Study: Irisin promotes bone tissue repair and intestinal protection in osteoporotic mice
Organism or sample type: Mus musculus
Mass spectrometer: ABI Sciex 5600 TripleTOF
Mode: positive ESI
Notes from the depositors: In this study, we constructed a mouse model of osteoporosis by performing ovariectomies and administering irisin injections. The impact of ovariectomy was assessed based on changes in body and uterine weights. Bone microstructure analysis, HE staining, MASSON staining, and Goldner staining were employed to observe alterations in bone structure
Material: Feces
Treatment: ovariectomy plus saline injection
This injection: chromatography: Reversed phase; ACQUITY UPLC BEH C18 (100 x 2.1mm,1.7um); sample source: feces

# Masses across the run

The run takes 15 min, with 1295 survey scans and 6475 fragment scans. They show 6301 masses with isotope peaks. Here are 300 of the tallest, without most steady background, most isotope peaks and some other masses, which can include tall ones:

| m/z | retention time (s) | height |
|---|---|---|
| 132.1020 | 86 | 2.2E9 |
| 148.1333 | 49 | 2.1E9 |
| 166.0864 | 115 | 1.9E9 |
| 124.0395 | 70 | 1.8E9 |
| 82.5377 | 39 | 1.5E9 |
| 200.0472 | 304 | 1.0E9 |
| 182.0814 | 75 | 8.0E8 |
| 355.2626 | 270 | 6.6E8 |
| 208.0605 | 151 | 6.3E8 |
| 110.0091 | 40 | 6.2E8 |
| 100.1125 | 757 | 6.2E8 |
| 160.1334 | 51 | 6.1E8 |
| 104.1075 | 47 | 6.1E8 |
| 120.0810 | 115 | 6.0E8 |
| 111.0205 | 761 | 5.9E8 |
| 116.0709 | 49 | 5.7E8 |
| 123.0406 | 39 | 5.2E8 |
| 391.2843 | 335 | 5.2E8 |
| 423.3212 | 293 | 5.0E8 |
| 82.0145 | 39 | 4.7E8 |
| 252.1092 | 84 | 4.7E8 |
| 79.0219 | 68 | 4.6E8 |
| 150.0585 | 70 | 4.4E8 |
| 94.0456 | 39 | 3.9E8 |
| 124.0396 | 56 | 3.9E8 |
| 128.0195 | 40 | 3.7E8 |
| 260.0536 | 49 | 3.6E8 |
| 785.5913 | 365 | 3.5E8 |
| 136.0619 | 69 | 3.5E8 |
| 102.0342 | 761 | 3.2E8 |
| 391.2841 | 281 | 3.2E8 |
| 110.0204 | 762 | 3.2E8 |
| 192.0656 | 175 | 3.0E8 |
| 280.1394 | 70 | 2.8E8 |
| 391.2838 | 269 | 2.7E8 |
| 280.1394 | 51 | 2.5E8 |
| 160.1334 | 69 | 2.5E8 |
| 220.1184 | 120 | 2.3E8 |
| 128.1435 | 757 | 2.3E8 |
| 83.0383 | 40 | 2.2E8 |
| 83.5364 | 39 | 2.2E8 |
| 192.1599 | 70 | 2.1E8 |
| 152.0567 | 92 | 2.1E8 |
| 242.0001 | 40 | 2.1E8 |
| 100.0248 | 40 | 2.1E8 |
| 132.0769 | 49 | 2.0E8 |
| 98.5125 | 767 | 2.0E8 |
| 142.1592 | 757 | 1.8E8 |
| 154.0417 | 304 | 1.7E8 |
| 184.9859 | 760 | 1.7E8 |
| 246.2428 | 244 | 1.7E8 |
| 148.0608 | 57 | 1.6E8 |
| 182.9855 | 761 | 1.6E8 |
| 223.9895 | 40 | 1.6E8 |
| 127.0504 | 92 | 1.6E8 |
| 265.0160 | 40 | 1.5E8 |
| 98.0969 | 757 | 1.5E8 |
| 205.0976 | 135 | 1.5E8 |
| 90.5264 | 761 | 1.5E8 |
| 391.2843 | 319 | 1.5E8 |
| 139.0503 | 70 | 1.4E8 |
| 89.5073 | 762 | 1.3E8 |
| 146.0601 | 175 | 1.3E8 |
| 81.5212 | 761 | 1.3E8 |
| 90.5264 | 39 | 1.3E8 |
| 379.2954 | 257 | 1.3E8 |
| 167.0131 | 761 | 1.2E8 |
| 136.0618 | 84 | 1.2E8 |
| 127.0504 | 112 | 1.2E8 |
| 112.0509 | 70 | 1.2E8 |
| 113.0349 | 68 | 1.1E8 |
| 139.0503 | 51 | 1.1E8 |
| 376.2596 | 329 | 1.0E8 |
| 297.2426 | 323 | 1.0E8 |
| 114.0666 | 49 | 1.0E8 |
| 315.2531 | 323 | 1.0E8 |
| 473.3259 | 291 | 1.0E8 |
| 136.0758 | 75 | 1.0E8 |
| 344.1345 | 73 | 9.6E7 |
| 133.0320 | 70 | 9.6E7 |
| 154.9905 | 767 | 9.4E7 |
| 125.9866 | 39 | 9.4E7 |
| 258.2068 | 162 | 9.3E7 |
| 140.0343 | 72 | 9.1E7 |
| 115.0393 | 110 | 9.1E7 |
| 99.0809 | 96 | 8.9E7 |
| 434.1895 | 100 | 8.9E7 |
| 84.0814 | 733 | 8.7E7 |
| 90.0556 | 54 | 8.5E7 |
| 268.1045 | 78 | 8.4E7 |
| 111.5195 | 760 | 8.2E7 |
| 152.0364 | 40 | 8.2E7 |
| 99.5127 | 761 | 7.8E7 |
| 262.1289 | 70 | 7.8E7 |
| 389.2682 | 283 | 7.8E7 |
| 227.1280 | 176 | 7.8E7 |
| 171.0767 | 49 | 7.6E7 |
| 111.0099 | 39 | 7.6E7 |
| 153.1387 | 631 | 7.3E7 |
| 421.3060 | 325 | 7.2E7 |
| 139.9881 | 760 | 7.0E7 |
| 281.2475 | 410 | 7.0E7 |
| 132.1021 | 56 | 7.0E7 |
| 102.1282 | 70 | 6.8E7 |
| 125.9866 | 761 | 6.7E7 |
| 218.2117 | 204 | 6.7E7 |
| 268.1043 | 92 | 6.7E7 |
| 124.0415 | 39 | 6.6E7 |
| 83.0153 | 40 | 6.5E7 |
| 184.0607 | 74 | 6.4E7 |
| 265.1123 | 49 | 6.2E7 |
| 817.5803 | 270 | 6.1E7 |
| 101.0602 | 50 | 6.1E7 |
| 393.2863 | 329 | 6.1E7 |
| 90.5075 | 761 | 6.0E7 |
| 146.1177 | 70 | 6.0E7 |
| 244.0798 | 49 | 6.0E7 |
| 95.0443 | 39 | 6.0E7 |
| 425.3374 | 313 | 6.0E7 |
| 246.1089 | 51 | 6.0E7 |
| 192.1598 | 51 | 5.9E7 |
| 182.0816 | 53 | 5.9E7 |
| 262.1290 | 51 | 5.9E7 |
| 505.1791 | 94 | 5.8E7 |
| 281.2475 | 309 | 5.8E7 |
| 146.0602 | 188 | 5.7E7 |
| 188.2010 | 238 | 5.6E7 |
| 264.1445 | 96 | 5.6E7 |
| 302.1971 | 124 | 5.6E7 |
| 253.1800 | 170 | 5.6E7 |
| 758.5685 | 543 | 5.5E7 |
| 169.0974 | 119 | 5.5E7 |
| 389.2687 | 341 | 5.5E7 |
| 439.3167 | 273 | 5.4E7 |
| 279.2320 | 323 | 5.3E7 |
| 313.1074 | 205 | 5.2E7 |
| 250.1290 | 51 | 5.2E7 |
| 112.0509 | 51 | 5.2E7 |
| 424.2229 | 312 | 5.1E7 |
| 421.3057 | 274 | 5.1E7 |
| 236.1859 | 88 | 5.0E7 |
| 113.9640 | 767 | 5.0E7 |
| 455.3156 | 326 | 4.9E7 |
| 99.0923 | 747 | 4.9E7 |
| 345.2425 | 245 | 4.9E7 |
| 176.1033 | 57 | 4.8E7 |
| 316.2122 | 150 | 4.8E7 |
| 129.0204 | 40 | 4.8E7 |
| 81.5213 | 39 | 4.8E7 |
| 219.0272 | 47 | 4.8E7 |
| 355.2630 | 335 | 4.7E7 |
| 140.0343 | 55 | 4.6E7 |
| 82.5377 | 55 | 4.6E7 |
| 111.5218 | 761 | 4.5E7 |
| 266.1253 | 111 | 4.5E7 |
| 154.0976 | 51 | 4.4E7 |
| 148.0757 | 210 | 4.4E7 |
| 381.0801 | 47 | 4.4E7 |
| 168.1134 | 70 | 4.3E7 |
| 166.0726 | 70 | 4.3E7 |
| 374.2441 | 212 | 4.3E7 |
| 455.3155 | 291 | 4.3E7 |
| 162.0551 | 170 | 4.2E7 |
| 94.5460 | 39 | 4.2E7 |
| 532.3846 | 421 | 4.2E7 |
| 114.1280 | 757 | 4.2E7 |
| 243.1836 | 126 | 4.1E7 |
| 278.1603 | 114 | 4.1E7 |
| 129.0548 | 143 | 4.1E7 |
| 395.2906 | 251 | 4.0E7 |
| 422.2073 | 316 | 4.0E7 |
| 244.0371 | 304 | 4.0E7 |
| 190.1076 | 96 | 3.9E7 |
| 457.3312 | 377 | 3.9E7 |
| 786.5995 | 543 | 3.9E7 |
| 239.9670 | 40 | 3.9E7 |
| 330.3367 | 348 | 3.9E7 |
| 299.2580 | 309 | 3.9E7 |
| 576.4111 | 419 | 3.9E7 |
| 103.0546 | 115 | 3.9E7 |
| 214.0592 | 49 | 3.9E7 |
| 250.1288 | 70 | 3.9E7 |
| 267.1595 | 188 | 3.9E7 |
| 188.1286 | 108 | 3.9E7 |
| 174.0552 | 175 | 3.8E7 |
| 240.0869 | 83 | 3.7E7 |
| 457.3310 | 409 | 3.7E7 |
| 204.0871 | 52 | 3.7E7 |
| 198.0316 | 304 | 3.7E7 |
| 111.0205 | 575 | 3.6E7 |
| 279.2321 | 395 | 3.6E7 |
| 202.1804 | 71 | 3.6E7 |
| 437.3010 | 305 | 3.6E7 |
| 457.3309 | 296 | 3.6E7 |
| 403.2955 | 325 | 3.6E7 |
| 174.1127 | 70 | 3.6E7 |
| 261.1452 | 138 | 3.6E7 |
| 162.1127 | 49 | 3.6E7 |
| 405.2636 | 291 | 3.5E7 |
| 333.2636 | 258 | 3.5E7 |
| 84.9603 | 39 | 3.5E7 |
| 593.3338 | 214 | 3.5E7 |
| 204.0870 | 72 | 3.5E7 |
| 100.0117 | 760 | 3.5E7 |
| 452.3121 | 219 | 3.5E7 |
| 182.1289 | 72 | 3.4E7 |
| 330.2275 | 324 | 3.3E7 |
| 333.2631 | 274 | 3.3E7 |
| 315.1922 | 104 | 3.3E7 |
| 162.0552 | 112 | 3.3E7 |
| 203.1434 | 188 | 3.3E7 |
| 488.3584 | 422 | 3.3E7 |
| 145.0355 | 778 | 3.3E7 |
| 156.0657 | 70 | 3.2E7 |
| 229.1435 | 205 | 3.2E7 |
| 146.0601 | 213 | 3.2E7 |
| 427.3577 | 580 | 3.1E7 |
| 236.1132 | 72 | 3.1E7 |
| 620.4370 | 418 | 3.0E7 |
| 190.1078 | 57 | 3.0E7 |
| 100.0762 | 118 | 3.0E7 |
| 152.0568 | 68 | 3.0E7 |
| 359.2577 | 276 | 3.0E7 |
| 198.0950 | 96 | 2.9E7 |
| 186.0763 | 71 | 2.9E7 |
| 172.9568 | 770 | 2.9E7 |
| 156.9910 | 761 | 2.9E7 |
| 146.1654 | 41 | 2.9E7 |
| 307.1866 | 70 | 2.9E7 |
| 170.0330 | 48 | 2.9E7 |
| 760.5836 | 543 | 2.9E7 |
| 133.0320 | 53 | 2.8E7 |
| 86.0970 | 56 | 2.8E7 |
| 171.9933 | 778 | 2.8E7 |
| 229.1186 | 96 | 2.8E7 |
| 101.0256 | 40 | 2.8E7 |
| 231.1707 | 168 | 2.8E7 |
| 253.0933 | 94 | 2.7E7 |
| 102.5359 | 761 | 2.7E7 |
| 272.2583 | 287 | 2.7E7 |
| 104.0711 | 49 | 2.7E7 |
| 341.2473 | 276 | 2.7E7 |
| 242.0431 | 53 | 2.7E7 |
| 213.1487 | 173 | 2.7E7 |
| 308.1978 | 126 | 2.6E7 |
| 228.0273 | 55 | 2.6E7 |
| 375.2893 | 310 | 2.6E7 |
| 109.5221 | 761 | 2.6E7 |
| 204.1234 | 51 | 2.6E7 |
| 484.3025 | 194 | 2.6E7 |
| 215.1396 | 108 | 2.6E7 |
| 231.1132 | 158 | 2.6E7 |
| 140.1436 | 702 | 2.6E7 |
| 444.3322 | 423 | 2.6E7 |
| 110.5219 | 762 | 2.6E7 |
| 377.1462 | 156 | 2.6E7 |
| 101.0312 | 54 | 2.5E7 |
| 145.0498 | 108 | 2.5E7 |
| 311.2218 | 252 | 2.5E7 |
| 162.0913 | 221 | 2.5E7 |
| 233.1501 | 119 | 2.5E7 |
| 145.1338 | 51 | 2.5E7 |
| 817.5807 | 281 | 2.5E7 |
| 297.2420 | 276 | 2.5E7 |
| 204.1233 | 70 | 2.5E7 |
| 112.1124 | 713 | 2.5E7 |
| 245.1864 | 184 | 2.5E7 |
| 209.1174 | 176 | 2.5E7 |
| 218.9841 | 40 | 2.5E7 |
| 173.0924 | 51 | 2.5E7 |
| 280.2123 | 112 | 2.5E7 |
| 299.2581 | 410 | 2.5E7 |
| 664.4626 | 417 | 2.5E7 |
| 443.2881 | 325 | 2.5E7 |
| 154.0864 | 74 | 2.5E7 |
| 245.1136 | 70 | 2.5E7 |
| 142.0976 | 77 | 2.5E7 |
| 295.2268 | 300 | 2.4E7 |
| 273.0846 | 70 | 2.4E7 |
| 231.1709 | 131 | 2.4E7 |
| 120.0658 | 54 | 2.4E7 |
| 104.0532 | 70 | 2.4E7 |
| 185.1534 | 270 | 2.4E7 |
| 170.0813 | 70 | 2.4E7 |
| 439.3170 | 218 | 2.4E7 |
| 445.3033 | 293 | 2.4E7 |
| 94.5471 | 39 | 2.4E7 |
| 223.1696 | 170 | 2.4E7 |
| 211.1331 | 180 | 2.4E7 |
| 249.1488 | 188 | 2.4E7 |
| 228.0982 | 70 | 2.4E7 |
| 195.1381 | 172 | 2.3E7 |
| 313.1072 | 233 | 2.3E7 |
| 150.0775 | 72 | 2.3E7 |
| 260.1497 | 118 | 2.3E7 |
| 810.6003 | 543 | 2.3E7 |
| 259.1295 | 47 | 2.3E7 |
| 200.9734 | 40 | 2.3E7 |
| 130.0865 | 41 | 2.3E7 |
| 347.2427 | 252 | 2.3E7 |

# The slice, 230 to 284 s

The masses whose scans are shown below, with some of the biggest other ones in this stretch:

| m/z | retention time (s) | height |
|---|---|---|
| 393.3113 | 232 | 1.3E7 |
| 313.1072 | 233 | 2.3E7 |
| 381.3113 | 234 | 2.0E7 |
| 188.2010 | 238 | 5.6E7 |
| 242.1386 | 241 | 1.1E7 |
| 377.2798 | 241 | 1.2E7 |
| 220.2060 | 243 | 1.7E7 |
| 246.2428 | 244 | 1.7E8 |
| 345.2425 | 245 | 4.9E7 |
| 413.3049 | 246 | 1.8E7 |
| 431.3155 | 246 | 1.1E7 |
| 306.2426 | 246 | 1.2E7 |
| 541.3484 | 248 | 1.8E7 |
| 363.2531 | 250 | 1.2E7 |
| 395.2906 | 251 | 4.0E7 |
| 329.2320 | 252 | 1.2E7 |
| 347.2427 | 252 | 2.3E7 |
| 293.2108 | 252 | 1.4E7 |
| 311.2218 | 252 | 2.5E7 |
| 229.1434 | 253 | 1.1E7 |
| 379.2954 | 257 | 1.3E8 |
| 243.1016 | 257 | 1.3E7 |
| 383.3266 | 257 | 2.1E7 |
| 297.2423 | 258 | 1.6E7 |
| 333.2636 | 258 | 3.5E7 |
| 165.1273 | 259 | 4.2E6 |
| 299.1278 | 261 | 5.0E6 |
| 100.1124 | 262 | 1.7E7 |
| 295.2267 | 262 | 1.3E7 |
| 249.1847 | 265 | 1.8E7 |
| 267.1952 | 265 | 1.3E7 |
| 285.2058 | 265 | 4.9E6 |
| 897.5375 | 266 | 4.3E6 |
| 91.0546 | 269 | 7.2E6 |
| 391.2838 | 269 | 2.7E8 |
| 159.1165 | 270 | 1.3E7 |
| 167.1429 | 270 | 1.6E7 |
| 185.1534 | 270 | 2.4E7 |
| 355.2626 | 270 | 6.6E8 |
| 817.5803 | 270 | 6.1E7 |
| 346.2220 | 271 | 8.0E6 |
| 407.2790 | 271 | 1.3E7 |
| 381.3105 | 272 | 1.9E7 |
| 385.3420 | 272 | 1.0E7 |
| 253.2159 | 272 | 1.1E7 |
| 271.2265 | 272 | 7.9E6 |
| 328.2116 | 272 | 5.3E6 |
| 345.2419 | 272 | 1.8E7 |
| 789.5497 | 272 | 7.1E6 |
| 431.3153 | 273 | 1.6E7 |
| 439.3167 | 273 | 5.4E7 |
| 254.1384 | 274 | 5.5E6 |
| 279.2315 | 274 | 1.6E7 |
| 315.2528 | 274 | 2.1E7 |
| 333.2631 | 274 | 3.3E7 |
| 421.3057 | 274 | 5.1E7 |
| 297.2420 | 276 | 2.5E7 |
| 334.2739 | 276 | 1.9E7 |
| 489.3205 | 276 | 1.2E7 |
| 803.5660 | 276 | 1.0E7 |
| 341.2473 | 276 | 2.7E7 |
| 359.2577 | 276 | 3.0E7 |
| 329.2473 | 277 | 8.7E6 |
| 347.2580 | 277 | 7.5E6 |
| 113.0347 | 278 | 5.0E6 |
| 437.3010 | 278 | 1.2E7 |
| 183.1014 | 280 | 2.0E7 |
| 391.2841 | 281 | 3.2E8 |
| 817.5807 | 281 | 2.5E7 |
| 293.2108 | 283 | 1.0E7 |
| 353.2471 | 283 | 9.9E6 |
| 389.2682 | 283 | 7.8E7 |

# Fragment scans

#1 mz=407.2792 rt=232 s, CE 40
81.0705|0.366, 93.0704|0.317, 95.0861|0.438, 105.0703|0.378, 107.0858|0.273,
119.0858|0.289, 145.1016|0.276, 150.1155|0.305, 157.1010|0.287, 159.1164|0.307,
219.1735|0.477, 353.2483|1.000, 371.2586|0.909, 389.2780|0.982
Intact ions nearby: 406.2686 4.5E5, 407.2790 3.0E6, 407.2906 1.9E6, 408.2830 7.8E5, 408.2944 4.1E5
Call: Neutral losses: 2 H2O to 371.2586, 3 H2O to 353.2483. Small ions: 157.1010 C12H13+, 145.1016 C11H13+, 119.0858 C9H11+, 107.0858 C8H11+, 105.0703 C8H9+, 95.0861 C7H11+, 93.0704 C7H9+, 81.0705 C6H9+. No confident formula. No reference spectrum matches.

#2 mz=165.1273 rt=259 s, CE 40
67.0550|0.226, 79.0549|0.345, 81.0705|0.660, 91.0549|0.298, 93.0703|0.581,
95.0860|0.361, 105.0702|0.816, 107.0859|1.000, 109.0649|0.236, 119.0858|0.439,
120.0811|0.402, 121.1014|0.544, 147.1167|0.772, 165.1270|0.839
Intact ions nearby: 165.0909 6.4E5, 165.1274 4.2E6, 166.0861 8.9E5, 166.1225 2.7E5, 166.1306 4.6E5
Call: The ion is best explained as C11H17O+.
Annotated peaks:
- 165.1270 = precursor
- 147.1167 = C11H15+
- 121.1014 = C9H13+
- 119.0858 = C9H11+
- 109.0649 = C7H9O+
- 107.0859 = C8H11+
- 105.0702 = C8H9+
- 95.0860 = C7H11+
- 93.0703 = C7H9+
- 91.0549 = C7H7+
- 81.0705 = C6H9+
- 79.0549 = C6H7+
- 67.0550 = C5H7+

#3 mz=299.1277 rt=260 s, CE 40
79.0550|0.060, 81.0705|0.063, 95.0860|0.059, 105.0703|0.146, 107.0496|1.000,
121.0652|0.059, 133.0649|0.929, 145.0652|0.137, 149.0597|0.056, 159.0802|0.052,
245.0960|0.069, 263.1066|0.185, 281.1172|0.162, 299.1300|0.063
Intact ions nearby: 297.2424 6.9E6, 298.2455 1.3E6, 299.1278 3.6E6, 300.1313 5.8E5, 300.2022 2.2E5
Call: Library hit: Enterolactone; C18H18O4; [M+H]+; O=C1OCC(Cc2cccc(O)c2)C1Cc1cccc(O)c1.
Annotated peaks:
- 299.1300 = precursor
- 281.1172 = C18H17O3+
- 263.1066 = C18H15O2+
- 245.0960 = C18H13O+
- 159.0802 = C11H11O+
- 149.0597 = C9H9O2+
- 145.0652 = C10H9O+
- 133.0649 = C9H9O+
- 121.0652 = C8H9O+
- 107.0496 = C7H7O+
- 105.0703 = C8H9+
- 79.0550 = C6H7+

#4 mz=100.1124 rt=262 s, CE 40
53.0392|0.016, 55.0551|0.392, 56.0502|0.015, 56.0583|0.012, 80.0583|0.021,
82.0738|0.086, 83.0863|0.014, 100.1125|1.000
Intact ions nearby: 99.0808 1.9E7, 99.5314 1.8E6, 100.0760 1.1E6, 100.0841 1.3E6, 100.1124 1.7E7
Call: Composition C6H14N+; not identified further. Estimated probability 1.00.
Annotated peaks:
- 100.1125 = precursor
- 55.0551 = C4H7+
- 53.0392 = C4H5+

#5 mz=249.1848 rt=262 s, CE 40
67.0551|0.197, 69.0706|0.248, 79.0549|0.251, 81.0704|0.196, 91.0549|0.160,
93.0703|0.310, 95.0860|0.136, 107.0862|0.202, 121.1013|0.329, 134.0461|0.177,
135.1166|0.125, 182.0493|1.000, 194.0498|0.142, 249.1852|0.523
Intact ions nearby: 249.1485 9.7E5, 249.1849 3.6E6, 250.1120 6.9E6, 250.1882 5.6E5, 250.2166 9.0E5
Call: Composition C16H25O2+; not identified further. Estimated probability 1.00.
Annotated peaks:
- 249.1852 = precursor
- 135.1166 = C10H15+
- 121.1013 = C9H13+
- 107.0862 = C8H11+
- 95.0860 = C7H11+
- 93.0703 = C7H9+
- 91.0549 = C7H7+
- 81.0704 = C6H9+
- 79.0549 = C6H7+
- 69.0706 = C5H9+
- 67.0551 = C5H7+

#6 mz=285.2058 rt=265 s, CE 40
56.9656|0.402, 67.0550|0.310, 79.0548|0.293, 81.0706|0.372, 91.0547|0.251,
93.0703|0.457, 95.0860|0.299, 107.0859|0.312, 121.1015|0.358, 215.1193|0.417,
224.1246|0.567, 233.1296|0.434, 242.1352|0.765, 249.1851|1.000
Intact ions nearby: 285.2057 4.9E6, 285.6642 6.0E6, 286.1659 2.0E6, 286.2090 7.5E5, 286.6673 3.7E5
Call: Best ion formula, uncertain: C16H29O4+. Estimated probability 0.70. The spectrum may be mixed.
Annotated peaks:
- 249.1851 = C16H25O2+
- 121.1015 = C9H13+
- 107.0859 = C8H11+
- 95.0860 = C7H11+
- 93.0703 = C7H9+
- 91.0547 = C7H7+
- 81.0706 = C6H9+
- 79.0548 = C6H7+
- 67.0550 = C5H7+

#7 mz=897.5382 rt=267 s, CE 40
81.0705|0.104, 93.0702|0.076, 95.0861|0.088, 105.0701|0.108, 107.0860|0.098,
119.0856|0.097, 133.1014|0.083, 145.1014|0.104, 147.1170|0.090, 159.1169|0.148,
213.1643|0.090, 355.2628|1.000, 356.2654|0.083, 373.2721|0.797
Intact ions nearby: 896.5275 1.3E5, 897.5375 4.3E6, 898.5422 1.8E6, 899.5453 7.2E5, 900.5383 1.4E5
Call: Small ions: 159.1169 C12H15+, 147.1170 C11H15+, 145.1014 C11H13+, 133.1014 C10H13+, 119.0856 C9H11+, 107.0860 C8H11+, 105.0701 C8H9+, 95.0861 C7H11+, 93.0702 C7H9+, 81.0705 C6H9+. No confident formula. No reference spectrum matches.

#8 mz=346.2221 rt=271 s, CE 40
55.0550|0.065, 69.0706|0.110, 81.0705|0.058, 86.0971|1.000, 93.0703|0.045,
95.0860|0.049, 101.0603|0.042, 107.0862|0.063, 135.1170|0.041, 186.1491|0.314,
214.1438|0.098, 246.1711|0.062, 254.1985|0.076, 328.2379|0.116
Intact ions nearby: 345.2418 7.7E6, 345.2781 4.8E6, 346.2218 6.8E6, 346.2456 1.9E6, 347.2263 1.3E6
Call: Best ion formula, uncertain: C17H32NO6+. Estimated probability 0.54.
Annotated peaks:
- 246.1711 = C12H24NO4+
- 214.1438 = C11H20NO3+
- 186.1491 = C10H20NO2+
- 135.1170 = C10H15+
- 107.0862 = C8H11+
- 101.0603 = C5H9O2+
- 95.0860 = C7H11+
- 93.0703 = C7H9+
- 86.0971 = C5H12N+
- 81.0705 = C6H9+
- 69.0706 = C5H9+
- 55.0550 = C4H7+

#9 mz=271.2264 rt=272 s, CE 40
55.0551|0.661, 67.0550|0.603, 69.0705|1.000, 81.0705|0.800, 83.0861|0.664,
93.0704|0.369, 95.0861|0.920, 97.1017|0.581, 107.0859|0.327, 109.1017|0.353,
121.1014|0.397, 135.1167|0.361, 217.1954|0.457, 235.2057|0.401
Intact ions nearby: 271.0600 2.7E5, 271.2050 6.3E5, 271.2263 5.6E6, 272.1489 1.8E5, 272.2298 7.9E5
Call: Composition C16H31O3+; not identified further. Estimated probability 1.00.
Annotated peaks:
- 235.2057 = C16H27O+
- 217.1954 = C16H25+
- 135.1167 = C10H15+
- 121.1014 = C9H13+
- 109.1017 = C8H13+
- 107.0859 = C8H11+
- 97.1017 = C7H13+
- 95.0861 = C7H11+
- 93.0704 = C7H9+
- 83.0861 = C6H11+
- 81.0705 = C6H9+
- 69.0705 = C5H9+
- 67.0550 = C5H7+
- 55.0551 = C4H7+

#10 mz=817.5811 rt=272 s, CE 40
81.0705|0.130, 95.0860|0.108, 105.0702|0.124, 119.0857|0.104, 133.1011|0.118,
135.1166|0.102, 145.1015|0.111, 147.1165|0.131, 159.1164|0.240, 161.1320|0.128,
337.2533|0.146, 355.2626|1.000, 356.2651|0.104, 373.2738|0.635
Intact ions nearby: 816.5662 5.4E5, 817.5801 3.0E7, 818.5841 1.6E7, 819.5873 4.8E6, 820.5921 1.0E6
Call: Composition C48H81O10+; not identified further. Estimated probability 1.00.
Annotated peaks:
- 373.2738 = C24H37O3+
- 337.2533 = C24H33O+
- 147.1165 = C11H15+
- 145.1015 = C11H13+
- 135.1166 = C10H15+
- 133.1011 = C10H13+
- 119.0857 = C9H11+
- 105.0702 = C8H9+
- 95.0860 = C7H11+
- 81.0705 = C6H9+

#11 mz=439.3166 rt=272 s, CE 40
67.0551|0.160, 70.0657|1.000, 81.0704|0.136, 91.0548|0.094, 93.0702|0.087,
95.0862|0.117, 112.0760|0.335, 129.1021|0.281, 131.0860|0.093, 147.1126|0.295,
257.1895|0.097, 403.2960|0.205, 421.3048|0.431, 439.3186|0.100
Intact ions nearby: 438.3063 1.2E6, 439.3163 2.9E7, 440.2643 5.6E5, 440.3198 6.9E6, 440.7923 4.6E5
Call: Best ion formula, uncertain: C24H43N2O5+. Estimated probability 0.50.
Annotated peaks:
- 439.3186 = precursor
- 403.2960 = C24H39N2O3+
- 147.1126 = C6H15N2O2+
- 131.0860 = C10H11+
- 129.1021 = C6H13N2O+
- 112.0760 = C6H10NO+
- 95.0862 = C7H11+
- 93.0702 = C7H9+
- 91.0548 = C7H7+
- 81.0704 = C6H9+
- 70.0657 = C4H8N+
- 67.0551 = C5H7+

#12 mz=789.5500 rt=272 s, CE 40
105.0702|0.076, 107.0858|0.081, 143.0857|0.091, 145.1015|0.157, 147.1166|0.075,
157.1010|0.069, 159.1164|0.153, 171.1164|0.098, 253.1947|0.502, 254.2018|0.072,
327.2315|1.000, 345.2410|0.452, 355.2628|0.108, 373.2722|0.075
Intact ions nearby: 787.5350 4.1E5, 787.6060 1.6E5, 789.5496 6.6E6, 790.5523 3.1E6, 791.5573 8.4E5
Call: Small ions: 145.1015 C11H13+, 143.0857 C11H11+, 107.0858 C8H11+, 105.0702 C8H9+. No confident formula. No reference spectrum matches.

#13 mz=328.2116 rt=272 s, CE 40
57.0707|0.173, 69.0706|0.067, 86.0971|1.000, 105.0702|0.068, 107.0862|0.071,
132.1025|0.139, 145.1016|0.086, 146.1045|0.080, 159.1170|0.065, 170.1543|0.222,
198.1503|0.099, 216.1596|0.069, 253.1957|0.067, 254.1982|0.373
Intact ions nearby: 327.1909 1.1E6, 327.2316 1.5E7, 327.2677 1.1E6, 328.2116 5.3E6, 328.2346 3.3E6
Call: Best ion formula, uncertain: C17H30NO5+. Estimated probability 0.58.
Annotated peaks:
- 216.1596 = C11H22NO3+
- 198.1503 = C11H20NO2+
- 170.1543 = C10H20NO+
- 159.1170 = C12H15+
- 145.1016 = C11H13+
- 132.1025 = C6H14NO2+
- 107.0862 = C8H11+
- 105.0702 = C8H9+
- 86.0971 = C5H12N+
- 69.0706 = C5H9+
- 57.0707 = C4H9+

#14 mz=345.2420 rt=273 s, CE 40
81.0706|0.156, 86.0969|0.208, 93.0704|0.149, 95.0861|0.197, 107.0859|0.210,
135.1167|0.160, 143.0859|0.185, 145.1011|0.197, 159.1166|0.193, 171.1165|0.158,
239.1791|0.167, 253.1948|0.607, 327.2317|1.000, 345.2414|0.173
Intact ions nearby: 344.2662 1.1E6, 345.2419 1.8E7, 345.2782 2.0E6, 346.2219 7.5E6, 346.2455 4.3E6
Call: Neutral losses: H2O to 327.2317. Small ions: 145.1011 C11H13+, 143.0859 C11H11+, 135.1167 C10H15+, 107.0859 C8H11+, 95.0861 C7H11+, 93.0704 C7H9+, 86.0969 C5H12N+, 81.0706 C6H9+. No confident formula. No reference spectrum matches.

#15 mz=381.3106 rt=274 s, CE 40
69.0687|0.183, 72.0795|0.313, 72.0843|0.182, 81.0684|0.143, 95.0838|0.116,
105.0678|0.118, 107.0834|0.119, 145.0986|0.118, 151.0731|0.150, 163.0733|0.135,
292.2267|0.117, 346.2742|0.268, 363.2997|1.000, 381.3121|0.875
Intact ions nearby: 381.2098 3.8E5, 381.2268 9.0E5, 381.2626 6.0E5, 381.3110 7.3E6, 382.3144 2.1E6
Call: Best ion formula, uncertain: C22H41N2O3+. The call may need more than this one scan.

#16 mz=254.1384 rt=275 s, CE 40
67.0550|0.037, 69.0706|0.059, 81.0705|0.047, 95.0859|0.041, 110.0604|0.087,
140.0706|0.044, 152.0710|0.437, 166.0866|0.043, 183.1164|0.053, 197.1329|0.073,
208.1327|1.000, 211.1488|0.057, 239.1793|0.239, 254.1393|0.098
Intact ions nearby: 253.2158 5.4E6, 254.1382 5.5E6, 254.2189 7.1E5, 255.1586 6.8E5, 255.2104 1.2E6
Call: Best ion formula, uncertain: C13H20NO4+.

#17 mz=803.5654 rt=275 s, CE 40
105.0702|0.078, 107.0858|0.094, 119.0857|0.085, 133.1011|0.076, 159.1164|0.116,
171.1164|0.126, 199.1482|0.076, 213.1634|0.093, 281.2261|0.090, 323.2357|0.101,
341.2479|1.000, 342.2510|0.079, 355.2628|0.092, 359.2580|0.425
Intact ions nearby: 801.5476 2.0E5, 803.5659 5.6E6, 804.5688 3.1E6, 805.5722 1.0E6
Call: Small ions: 133.1011 C10H13+, 119.0857 C9H11+, 107.0858 C8H11+, 105.0702 C8H9+. No confident formula. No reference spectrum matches.

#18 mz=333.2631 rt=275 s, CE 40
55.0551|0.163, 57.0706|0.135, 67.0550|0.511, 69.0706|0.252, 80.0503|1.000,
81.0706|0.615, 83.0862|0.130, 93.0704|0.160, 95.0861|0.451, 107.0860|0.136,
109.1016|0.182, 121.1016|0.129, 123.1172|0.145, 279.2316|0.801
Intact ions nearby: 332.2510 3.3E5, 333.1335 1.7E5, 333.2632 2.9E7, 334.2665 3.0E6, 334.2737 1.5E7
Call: Ion C18H37O5+, likely [M+H]+ of C18H36O5; structure open. Estimated probability 0.98.
Annotated peaks:
- 279.2316 = C18H31O2+
- 123.1172 = C9H15+
- 121.1016 = C9H13+
- 109.1016 = C8H13+
- 107.0860 = C8H11+
- 95.0861 = C7H11+
- 93.0704 = C7H9+
- 83.0862 = C6H11+
- 81.0706 = C6H9+
- 69.0706 = C5H9+
- 67.0550 = C5H7+
- 57.0706 = C4H9+
- 55.0551 = C4H7+
Candidates for C18H36O5 [M+H]+, with the chance of each:
- CCCCCC(O)C(O)CC(O)CCCCCCCCC(=O)O (in silico) 5%
- 9,10,13-trihydroxystearic acid, CCCCCC(O)CCC(O)C(O)CCCCCCCC(=O)O 4%
- 9,12,13-trihydroxyoctadecanoic acid, CCCCCC(O)C(O)CCC(O)CCCCCCCC(=O)O (in silico) 3%
- none of these 88%

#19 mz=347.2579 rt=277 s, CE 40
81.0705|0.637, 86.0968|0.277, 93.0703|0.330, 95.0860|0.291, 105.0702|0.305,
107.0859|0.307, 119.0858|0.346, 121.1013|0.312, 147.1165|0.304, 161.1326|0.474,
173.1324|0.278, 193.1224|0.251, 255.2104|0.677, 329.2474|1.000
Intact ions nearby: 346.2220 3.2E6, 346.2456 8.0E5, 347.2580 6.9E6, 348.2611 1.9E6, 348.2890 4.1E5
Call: Neutral losses: H2O to 329.2474. Small ions: 173.1324 C13H17+, 161.1326 C12H17+, 121.1013 C9H13+, 119.0858 C9H11+, 107.0859 C8H11+, 105.0702 C8H9+, 95.0860 C7H11+, 93.0703 C7H9+, 86.0968 C5H12N+, 81.0705 C6H9+. No confident formula. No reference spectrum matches.

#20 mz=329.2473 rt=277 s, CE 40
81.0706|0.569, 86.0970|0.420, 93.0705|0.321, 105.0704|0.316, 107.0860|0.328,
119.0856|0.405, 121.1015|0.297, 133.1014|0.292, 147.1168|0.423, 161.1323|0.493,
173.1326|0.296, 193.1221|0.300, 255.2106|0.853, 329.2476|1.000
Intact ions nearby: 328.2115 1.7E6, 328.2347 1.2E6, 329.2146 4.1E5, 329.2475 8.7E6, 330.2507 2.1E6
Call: Small ions: 173.1326 C13H17+, 147.1168 C11H15+, 133.1014 C10H13+, 121.1015 C9H13+, 119.0856 C9H11+, 107.0860 C8H11+, 105.0704 C8H9+, 93.0705 C7H9+, 86.0970 C5H12N+, 81.0706 C6H9+. No confident formula. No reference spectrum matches.

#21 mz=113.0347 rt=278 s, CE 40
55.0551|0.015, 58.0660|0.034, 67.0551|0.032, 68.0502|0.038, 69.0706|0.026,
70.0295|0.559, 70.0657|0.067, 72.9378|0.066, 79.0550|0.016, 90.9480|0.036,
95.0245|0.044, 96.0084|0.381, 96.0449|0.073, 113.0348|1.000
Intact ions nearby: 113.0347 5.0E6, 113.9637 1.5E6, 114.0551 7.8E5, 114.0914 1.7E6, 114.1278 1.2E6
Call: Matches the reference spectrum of Uracil. Formula C4H4N2O2, ion [M+H]+, structure O=c1cc[nH]c(=O)[nH]1.
Annotated peaks:
- 113.0348 = precursor
- 96.0084 = C4H2NO2+
- 95.0245 = C4H3N2O+
- 70.0295 = C3H4NO+

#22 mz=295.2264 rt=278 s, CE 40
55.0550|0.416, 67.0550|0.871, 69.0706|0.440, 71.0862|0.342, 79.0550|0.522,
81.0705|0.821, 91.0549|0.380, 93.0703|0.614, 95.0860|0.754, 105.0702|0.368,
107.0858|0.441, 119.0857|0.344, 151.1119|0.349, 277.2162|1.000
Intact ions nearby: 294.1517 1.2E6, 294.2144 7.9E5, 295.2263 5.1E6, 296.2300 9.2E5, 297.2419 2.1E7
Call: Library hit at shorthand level: FA 18:3;O | C18H30O3 | [M+H]+. The places of the oxygens and of any double bond are not determined.
Annotated peaks:
- 277.2162 = C18H29O2+
- 151.1119 = C10H15O+
- 119.0857 = C9H11+
- 107.0858 = C8H11+
- 105.0702 = C8H9+
- 95.0860 = C7H11+
- 93.0703 = C7H9+
- 91.0549 = C7H7+
- 81.0705 = C6H9+
- 79.0550 = C6H7+
- 71.0862 = C5H11+
- 69.0706 = C5H9+
- 67.0550 = C5H7+
- 55.0550 = C4H7+

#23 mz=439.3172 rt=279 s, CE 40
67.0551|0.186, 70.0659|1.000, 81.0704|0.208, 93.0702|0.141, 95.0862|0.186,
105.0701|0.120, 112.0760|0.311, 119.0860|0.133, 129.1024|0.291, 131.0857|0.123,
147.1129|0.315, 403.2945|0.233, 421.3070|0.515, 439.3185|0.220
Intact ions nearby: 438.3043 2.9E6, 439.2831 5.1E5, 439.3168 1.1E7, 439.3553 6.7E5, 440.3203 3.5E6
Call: Formula only (level 4): ion C24H43N2O5+; adduct uncertain.
Annotated peaks:
- 439.3185 = precursor
- 421.3070 = C24H41N2O4+
- 147.1129 = C6H15N2O2+
- 131.0857 = C10H11+
- 129.1024 = C6H13N2O+
- 119.0860 = C9H11+
- 112.0760 = C6H10NO+
- 105.0701 = C8H9+
- 95.0862 = C7H11+
- 93.0702 = C7H9+
- 81.0704 = C6H9+
- 70.0659 = C4H8N+
- 67.0551 = C5H7+

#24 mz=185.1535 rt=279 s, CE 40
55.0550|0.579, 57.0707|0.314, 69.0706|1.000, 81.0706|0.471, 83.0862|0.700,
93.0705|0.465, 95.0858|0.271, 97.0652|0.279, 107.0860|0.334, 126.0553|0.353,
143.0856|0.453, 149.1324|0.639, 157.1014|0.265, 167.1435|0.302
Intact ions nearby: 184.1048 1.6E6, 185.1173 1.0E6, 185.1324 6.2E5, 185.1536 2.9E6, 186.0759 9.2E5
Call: Composition C11H21O2+; not identified further. Estimated probability 1.00.
Annotated peaks:
- 167.1435 = C11H19O+
- 149.1324 = C11H17+
- 107.0860 = C8H11+
- 97.0652 = C6H9O+
- 95.0858 = C7H11+
- 93.0705 = C7H9+
- 83.0862 = C6H11+
- 81.0706 = C6H9+
- 69.0706 = C5H9+
- 57.0707 = C4H9+
- 55.0550 = C4H7+

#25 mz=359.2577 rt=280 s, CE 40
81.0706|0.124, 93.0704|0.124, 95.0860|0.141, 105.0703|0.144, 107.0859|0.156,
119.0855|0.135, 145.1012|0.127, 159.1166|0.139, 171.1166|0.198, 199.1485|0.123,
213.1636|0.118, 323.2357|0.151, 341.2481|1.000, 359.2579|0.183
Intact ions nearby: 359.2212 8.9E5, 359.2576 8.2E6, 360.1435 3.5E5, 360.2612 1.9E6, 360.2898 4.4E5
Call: Composition C23H35O3+; not identified further. Estimated probability 1.00. Class: Steroids and steroid derivatives.
Annotated peaks:
- 359.2579 = precursor
- 341.2481 = C23H33O2+
- 213.1636 = C16H21+
- 199.1485 = C15H19+
- 171.1166 = C13H15+
- 159.1166 = C12H15+
- 145.1012 = C11H13+
- 119.0855 = C9H11+
- 107.0859 = C8H11+
- 105.0703 = C8H9+
- 95.0860 = C7H11+
- 93.0704 = C7H9+
- 81.0706 = C6H9+

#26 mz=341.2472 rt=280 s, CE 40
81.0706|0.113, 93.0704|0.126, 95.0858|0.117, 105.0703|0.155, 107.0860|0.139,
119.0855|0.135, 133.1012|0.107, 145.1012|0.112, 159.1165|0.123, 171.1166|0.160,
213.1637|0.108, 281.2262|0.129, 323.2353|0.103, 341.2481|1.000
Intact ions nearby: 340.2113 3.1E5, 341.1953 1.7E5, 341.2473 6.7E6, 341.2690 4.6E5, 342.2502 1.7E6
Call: Appears at about the same time as scan 25, whose fragments include this mass, so it may be a piece broken off in the ion source. From this scan alone: Ion C23H33O2+, likely [M+H-2H2O]+ of C23H36O4; structure open. Estimated probability 0.85.
Annotated peaks:
- 341.2481 = precursor
- 281.2262 = C21H29+
- 213.1637 = C16H21+
- 171.1166 = C13H15+
- 159.1165 = C12H15+
- 145.1012 = C11H13+
- 133.1012 = C10H13+
- 119.0855 = C9H11+
- 107.0860 = C8H11+
- 105.0703 = C8H9+
- 95.0858 = C7H11+
- 93.0704 = C7H9+
- 81.0706 = C6H9+
Candidates for C23H36O4 [M+H-2H2O]+, with the chance of each:
- CC(CC(=O)O)C1CCC2C3C=CC4CC(O)CCC4(C)C3CC(O)C12C 8%
- CC(CC(=O)O)C1C=CC2C3C(O)CC4CC(O)CCC4(C)C3CCC12C (in silico) 3%
- none of these 89%

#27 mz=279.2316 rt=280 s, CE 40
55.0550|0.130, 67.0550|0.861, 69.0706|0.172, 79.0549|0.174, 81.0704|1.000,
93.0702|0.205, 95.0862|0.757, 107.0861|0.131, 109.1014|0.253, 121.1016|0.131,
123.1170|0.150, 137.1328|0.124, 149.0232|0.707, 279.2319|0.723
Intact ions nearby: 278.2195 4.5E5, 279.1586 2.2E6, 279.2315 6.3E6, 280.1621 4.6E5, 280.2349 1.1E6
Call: Composition C18H31O2+; not identified further. Estimated probability 1.00.
Annotated peaks:
- 279.2319 = precursor
- 137.1328 = C10H17+
- 123.1170 = C9H15+
- 121.1016 = C9H13+
- 109.1014 = C8H13+
- 107.0861 = C8H11+
- 95.0862 = C7H11+
- 93.0702 = C7H9+
- 81.0704 = C6H9+
- 79.0549 = C6H7+
- 69.0706 = C5H9+
- 67.0550 = C5H7+
- 55.0550 = C4H7+

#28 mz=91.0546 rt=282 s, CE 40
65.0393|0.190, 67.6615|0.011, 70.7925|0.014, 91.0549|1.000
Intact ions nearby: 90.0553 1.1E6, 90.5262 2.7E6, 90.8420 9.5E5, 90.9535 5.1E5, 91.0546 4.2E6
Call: Best ion formula, uncertain: C7H7+. This scan alone may not settle the call. Estimated probability 0.75. The spectrum may be mixed.
Annotated peaks:
- 91.0549 = precursor
- 65.0393 = C5H5+

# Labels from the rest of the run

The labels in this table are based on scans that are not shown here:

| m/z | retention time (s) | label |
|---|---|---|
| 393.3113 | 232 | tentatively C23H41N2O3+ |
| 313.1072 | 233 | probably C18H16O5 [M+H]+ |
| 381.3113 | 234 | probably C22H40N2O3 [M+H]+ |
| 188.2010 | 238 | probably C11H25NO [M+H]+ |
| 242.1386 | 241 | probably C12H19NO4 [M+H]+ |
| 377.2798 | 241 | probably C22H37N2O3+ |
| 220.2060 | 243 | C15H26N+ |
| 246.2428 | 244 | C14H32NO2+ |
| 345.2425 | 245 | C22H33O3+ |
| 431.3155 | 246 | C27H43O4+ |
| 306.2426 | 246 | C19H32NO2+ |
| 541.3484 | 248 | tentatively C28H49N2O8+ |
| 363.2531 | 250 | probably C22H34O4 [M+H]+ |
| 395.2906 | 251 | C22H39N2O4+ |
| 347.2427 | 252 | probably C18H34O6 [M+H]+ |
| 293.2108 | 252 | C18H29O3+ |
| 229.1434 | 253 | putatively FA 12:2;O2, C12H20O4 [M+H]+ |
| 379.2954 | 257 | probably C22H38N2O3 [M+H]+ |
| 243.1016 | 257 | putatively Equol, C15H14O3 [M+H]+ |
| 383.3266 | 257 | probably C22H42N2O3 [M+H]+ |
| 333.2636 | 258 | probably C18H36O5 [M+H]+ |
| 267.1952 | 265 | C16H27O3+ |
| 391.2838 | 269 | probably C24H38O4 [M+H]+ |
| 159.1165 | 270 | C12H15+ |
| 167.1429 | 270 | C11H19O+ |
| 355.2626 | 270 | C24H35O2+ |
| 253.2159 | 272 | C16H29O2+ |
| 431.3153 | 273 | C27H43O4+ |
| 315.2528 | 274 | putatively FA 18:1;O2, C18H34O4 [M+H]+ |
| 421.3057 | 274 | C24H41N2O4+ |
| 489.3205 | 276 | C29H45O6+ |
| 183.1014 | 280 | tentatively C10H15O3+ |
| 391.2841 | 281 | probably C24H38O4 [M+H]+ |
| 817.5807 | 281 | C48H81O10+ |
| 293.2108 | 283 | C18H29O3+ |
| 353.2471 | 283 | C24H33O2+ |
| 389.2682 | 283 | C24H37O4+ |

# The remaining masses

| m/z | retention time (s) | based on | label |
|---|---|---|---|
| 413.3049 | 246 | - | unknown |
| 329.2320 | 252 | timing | probably [M+H-H2O]+ of the molecule that gives 347.2427 (C18H34O6) |
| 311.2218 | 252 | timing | probably [M+H-2H2O]+ of the molecule that gives 347.2427 (C18H34O6) |
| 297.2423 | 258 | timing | probably [M+H-2H2O]+ of the molecule that gives 333.2636 (C18H36O5) |
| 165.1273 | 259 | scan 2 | C11H17O+ |
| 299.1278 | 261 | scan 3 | putatively Enterolactone, C18H18O4 [M+H]+ |
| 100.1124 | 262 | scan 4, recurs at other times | C6H14N+ (perhaps background, or a peak's tail) |
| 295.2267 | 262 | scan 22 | putatively FA 18:3;O, C18H30O3 [M+H]+ |
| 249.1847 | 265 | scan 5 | C16H25O2+ |
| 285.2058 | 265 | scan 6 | tentatively C16H29O4+ (the spectrum may be mixed) |
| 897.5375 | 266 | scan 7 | unknown |
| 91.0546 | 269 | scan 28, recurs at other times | tentatively C7H7+ (the spectrum may be mixed) (perhaps background, or a peak's tail) |
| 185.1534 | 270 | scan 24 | C11H21O2+ |
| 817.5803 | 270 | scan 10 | C48H81O10+ |
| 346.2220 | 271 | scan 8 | tentatively C17H32NO6+ |
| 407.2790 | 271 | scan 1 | unknown |
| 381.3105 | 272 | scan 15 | tentatively C22H41N2O3+ |
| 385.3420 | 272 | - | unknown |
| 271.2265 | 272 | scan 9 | C16H31O3+ |
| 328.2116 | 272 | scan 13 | tentatively C17H30NO5+ |
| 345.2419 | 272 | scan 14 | unknown |
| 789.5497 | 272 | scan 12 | unknown |
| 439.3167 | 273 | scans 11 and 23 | tentatively C24H43N2O5+ |
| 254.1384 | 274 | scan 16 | tentatively C13H20NO4+ |
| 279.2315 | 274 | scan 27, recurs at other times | C18H31O2+ (perhaps background, or a peak's tail) |
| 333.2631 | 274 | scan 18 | probably C18H36O5 [M+H]+ |
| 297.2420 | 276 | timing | probably [M+H-H2O]+ of the molecule that gives 315.2528 (putatively FA 18:1;O2) |
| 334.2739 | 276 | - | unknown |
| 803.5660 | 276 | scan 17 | unknown |
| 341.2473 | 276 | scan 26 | probably C23H36O4 [M+H-2H2O]+ |
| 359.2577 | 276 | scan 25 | C23H35O3+ |
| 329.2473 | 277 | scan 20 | unknown |
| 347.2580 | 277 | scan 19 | unknown |
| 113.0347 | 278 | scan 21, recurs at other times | putatively Uracil, C4H4N2O2 [M+H]+ (perhaps background, or a peak's tail) |
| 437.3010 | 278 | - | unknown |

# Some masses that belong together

- At 252 s, 3 masses probably come from one molecule, C18H34O6: 347.2427 [M+H]+, 329.2320 [M+H-H2O]+ and 311.2218 [M+H-2H2O]+.
- At 258 s, 2 masses probably come from one molecule, C18H36O5: 333.2636 [M+H]+ and 297.2423 [M+H-2H2O]+.
- At 274 s, 2 masses probably come from one molecule, putatively FA 18:1;O2 (C18H34O4): 315.2528 [M+H]+ and 297.2420 [M+H-H2O]+.